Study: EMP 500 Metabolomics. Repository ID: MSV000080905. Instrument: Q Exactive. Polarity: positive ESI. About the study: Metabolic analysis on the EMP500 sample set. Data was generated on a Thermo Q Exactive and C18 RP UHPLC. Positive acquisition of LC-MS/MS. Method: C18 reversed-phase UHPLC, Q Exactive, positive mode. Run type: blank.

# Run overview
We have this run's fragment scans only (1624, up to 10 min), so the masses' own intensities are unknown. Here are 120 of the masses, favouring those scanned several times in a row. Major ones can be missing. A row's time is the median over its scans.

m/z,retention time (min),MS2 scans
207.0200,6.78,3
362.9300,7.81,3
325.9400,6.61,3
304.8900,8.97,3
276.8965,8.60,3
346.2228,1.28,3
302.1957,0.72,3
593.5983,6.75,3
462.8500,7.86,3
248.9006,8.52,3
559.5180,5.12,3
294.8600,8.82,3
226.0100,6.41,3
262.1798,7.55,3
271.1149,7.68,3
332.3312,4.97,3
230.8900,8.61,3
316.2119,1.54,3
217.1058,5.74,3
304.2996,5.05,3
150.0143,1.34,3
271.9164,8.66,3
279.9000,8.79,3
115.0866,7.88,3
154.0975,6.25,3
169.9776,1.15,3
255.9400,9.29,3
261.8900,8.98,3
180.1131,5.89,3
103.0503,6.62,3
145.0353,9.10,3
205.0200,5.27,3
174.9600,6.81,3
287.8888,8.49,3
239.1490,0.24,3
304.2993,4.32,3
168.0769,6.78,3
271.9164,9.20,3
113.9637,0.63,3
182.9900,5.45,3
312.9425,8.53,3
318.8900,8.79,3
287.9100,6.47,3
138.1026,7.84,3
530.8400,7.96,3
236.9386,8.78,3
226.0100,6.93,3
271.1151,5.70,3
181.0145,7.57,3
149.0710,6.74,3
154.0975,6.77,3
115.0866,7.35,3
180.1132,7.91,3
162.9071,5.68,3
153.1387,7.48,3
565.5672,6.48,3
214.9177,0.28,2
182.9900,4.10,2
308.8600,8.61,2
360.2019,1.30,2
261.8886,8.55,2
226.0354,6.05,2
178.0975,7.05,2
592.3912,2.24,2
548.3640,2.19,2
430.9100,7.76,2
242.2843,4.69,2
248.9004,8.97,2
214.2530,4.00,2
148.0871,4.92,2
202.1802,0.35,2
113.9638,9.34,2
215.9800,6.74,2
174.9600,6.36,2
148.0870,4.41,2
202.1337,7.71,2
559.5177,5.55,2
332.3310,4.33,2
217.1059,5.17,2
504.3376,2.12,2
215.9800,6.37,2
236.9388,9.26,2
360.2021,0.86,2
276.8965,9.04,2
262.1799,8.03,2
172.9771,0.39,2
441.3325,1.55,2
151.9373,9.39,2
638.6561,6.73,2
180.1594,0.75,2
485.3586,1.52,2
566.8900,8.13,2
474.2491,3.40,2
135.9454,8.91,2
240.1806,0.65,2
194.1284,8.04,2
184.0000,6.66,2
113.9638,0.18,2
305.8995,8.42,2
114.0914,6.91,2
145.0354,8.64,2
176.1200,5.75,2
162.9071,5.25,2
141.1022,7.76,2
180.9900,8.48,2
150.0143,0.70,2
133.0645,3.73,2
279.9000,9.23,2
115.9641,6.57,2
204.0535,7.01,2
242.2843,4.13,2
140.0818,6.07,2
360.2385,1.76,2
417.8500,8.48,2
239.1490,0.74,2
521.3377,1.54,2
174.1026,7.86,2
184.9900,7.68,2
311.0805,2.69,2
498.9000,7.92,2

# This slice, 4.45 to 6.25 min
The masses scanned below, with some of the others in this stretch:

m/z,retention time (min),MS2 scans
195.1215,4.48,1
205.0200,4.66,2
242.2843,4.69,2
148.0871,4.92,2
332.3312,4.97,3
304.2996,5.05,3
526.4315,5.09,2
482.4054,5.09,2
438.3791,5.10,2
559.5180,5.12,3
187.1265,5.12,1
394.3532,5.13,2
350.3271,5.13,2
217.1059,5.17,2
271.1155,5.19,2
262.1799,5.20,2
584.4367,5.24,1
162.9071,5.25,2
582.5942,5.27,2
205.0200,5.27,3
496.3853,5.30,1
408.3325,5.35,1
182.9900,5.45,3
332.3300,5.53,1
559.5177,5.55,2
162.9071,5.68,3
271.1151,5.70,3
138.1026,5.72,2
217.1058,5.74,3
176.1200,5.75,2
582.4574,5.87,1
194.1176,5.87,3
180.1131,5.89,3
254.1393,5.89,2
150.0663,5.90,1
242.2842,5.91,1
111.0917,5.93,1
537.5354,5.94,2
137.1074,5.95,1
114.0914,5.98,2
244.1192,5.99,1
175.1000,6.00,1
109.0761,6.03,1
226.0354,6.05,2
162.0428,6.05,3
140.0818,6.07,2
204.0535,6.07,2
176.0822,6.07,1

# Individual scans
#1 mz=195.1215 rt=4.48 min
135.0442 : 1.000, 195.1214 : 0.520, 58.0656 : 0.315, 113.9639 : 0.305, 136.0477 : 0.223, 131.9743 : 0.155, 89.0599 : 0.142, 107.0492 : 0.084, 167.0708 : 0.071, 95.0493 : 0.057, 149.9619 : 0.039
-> [M]+ of C11H16NO2; best candidate, uncertain: (4-carboxyphenyl)methyl-trimethylazanium, C[N+](C)(C)Cc1ccc(C(=O)O)cc1. What was isolated is the M+1 isotope of that ion. Estimated probability 0.53.

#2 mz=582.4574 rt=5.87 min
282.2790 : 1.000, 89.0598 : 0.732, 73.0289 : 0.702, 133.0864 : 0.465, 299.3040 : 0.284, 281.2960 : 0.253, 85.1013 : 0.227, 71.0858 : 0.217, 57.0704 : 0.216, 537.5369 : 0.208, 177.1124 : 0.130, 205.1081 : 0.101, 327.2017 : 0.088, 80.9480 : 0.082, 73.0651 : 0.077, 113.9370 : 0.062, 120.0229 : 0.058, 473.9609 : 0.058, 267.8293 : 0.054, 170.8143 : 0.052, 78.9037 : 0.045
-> Best ion formula, uncertain: C30H64NO9+. Estimated probability 0.56.
Annotated peaks: 327.2017 C14H31O8+; 282.2790 C18H36NO+; 205.1081 C9H17O5+; 177.1124 C8H17O4+; 133.0864 C6H13O3+; 89.0598 C4H9O2+; 85.1013 C6H13+; 73.0651 C4H9O+; 73.0289 C3H5O2+; 71.0858 C5H11+; 57.0704 C4H9+

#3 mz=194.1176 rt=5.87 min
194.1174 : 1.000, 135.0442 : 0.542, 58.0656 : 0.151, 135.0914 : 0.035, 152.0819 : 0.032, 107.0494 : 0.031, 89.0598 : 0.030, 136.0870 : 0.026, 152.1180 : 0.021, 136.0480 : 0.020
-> Likely formula C11H16NO2 ([M]+, ion C11H16NO2+). Estimated probability 0.86.
Annotated peaks: 194.1174 C11H16NO2+ (precursor); 135.0442 C8H7O2+; 107.0494 C7H7O+; 58.0656 C3H8N+
Candidates for C11H16NO2 [M]+, with the chance of each: (4-carboxyphenyl)methyl-trimethylazanium, C[N+](C)(C)Cc1ccc(C(=O)O)cc1 (0.57); (3-carboxyphenyl)methyl-trimethylazanium, C[N+](C)(C)Cc1cccc(C(=O)O)c1 (0.06); other (0.37)

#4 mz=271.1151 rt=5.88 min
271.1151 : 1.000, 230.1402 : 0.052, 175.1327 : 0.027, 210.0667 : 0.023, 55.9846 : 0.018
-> Reads as inorganic or metal-containing ion. This scan alone may not settle the call. Estimated probability 0.78.

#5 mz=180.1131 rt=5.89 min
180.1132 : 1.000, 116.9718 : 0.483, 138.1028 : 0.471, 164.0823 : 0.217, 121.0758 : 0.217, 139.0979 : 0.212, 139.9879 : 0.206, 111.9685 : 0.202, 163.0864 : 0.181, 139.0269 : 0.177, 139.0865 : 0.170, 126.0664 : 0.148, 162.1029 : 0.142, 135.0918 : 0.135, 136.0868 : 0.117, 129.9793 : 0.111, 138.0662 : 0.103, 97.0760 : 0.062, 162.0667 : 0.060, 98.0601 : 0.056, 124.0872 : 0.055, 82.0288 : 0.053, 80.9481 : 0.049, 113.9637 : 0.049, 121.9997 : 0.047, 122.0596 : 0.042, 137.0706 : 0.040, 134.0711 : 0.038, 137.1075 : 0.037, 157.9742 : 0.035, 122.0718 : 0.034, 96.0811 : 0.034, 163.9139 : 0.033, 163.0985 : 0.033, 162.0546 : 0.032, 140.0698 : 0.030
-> Best ion formula, uncertain: C9H14N3O+. This scan alone may not settle the call. Estimated probability 0.79.
Annotated peaks: 180.1132 C9H14N3O+ (precursor); 164.0823 C8H10N3O+; 163.0864 C9H11N2O+; 162.1029 C9H12N3+; 139.0865 C7H11N2O+; 138.1028 C7H12N3+; 138.0662 C6H8N3O+; 137.1075 C8H13N2+; 137.0706 C7H9N2O+; 136.0868 C7H10N3+; 135.0918 C8H11N2+; 134.0711 C7H8N3+; 126.0664 C5H8N3O+; 124.0872 C6H10N3+; 122.0718 C6H8N3+; 122.0596 C7H8NO+; 121.0758 C7H9N2+; 98.0601 C5H8NO+; 97.0760 C5H9N2+; 96.0811 C6H10N+; 82.0288 C4H4NO+

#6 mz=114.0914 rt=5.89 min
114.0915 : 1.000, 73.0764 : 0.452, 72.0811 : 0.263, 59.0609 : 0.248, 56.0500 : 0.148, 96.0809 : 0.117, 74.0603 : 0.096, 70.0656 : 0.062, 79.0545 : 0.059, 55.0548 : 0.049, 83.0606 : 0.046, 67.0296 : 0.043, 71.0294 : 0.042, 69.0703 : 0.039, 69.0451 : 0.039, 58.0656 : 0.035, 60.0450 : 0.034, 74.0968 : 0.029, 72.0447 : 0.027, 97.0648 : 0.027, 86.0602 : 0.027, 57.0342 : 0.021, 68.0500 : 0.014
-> Likely formula C6H11NO ([M+H]+, ion C6H12NO+). Estimated probability 0.77.
Annotated peaks: 114.0915 C6H12NO+ (precursor); 97.0648 C6H9O+; 96.0809 C6H10N+; 86.0602 C4H8NO+; 79.0545 C6H7+; 74.0603 C3H8NO+; 72.0811 C4H10N+; 72.0447 C3H6NO+; 70.0656 C4H8N+; 69.0703 C5H9+; 60.0450 C2H6NO+; 58.0656 C3H8N+; 57.0342 C3H5O+; 56.0500 C3H6N+; 55.0548 C4H7+
Candidates for C6H11NO [M+H]+, with the chance of each: Caprolactam, OC1=NCCCCC1 (0.22); 3-iminohexan-2-one, CCCC(=N)C(C)=O (0.07); 4-iminohexan-2-one, CCC(=N)CC(C)=O (0.04); other (0.67)

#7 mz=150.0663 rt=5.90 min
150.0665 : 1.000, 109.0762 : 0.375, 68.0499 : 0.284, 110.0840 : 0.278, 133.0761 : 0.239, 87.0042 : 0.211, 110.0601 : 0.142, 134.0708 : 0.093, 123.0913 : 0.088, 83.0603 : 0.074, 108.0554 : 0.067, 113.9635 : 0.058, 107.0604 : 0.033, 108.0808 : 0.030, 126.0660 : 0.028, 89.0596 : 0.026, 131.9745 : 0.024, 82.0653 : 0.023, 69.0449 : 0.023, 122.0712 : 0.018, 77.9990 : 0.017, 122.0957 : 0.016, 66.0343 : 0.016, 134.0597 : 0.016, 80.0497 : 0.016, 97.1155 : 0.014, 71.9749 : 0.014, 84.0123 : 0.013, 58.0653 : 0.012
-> Best ion formula, uncertain: C7H8N3O+.

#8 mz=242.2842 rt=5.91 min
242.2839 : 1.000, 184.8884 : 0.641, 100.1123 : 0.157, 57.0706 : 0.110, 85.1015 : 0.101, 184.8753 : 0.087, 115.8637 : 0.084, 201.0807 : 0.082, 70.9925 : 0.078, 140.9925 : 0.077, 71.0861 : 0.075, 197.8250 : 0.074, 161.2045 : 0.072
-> The ion is C16H36N+.

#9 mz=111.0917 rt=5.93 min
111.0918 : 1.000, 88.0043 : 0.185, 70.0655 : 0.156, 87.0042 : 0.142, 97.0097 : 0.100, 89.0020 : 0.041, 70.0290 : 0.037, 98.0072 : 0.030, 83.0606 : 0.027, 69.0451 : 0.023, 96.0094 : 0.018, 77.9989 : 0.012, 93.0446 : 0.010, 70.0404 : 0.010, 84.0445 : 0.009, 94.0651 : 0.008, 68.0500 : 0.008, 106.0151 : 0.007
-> The ion is C6H11N2+. This scan alone may not settle the call.

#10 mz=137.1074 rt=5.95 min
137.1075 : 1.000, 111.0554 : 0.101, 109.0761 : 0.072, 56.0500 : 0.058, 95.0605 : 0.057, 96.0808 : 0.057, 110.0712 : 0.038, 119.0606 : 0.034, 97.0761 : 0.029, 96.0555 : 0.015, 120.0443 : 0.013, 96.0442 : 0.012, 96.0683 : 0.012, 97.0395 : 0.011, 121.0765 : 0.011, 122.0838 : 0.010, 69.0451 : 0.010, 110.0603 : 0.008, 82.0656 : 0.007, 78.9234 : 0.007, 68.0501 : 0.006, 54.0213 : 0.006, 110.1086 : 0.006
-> The ion is C8H13N2+. Estimated probability 1.00.
Annotated peaks: 137.1075 C8H13N2+ (precursor); 122.0838 C7H10N2+•; 121.0765 C7H9N2+; 109.0761 C6H9N2+; 97.0761 C5H9N2+; 96.0808 C6H10N+; 95.0605 C5H7N2+; 82.0656 C5H8N+; 69.0451 C3H5N2+; 68.0501 C4H6N+; 56.0500 C3H6N+

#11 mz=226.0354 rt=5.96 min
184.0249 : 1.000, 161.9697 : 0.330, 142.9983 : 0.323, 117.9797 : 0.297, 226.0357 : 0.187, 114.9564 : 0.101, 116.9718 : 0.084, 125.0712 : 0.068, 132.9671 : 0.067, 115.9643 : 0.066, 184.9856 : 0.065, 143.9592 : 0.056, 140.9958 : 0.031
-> Reads as inorganic or metal-containing ion. This scan alone may not settle the call. Estimated probability 0.78.

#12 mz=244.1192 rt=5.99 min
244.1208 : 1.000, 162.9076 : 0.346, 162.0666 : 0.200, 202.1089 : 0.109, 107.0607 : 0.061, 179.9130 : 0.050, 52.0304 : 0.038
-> Precursor loses C2H2O to 202.1089. Small ions: 107.0607 C6H7N2+.

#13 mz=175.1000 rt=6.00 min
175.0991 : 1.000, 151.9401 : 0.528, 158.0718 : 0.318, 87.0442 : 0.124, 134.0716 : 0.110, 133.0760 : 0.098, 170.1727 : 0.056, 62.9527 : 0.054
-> Unknown.

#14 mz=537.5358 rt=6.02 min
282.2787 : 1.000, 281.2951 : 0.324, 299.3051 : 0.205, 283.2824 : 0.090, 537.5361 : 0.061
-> [M+H]+ of C34H68N2O2; a weak lead is N-[2-(hexadecanoylamino)ethyl]hexadecanamide, CCCCCCCCCCCCCCCC(=O)NCCNC(=O)CCCCCCCCCCCCCCC or something close to it. Estimated probability 0.68. Class: Fatty Acyls.
Annotated peaks: 537.5361 C34H69N2O2+ (precursor); 299.3051 C18H39N2O+; 282.2787 C18H36NO+; 281.2951 C18H37N2+

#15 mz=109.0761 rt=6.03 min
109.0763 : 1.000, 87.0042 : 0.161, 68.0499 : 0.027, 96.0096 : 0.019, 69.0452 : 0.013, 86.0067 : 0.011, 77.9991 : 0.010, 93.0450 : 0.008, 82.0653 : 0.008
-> Likely formula C6H8N2 ([M+H]+, ion C6H9N2+).

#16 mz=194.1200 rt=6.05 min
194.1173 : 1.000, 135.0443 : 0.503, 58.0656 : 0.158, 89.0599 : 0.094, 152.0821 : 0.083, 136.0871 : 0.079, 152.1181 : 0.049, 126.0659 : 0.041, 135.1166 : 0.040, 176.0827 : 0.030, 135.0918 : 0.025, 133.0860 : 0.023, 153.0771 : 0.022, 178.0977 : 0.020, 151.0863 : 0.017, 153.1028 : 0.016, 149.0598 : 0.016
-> Likely formula C11H15NO2 ([M+H]+, ion C11H16NO2+). Estimated probability 0.87.
Annotated peaks: 194.1173 C11H16NO2+ (precursor); 135.1166 C10H15+; 135.0443 C8H7O2+; 58.0656 C3H8N+

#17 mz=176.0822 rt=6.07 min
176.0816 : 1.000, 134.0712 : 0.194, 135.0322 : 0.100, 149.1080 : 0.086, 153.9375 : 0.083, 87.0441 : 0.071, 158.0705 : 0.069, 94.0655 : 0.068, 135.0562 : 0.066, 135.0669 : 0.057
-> Best ion formula, uncertain: C9H10N3O+.

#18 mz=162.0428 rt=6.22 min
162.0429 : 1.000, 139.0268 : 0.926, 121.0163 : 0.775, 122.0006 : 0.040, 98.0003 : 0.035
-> Reads as calcium adduct ion (CaC2H10N4O2+). Estimated probability 0.67.

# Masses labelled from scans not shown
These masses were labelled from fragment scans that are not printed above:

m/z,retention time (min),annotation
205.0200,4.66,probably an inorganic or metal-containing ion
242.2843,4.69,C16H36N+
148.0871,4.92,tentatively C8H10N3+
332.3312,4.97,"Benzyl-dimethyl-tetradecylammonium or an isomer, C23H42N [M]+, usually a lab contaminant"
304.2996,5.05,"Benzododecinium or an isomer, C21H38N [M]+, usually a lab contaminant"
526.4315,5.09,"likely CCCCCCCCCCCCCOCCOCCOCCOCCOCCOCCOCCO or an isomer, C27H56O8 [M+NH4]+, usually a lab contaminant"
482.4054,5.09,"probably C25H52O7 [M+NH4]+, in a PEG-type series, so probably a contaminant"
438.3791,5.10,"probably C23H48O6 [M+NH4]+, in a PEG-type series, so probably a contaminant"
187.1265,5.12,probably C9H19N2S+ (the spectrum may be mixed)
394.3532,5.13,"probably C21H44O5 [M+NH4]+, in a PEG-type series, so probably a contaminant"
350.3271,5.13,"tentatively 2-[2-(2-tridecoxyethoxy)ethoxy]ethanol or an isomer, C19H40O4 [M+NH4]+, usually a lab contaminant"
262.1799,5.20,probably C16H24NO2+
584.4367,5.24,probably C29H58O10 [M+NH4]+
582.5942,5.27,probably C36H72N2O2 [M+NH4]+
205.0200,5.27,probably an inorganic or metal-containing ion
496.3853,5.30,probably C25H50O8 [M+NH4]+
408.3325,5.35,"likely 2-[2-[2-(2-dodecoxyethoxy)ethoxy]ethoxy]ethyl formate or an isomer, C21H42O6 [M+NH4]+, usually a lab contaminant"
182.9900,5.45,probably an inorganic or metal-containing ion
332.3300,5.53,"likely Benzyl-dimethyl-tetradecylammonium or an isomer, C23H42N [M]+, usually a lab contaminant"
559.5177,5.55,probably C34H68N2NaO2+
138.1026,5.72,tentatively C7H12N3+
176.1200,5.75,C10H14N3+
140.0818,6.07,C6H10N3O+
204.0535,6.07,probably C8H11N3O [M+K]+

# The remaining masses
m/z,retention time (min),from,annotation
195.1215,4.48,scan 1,perhaps an isotope peak of C11H16NO2+
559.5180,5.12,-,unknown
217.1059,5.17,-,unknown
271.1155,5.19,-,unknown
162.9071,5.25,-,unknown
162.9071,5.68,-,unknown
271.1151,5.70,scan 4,probably an inorganic or metal-containing ion
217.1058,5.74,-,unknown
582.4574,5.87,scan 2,tentatively C30H64NO9+
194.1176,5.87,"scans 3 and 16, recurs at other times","probably C11H16NO2 [M]+ (perhaps background, or a peak's tail)"
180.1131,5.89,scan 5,tentatively C9H14N3O+
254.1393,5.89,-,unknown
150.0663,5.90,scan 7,tentatively C7H8N3O+
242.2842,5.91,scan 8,probably C16H36N+
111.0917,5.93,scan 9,probably C6H11N2+
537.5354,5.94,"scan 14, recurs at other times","tentatively N-[2-(hexadecanoylamino)ethyl]hexadecanamide or an isomer, C34H68N2O2 [M+H]+, usually a lab contaminant (perhaps background, or a peak's tail)"
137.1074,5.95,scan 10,C8H13N2+
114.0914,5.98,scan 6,probably C6H11NO [M+H]+
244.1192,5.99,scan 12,unknown
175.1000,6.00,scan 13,unknown
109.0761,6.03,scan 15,probably C6H8N2 [M+H]+
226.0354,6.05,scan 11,probably an inorganic or metal-containing ion
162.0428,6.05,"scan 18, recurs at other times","probably a calcium adduct ion (perhaps background, or a peak's tail)"
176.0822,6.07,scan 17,tentatively C9H10N3O+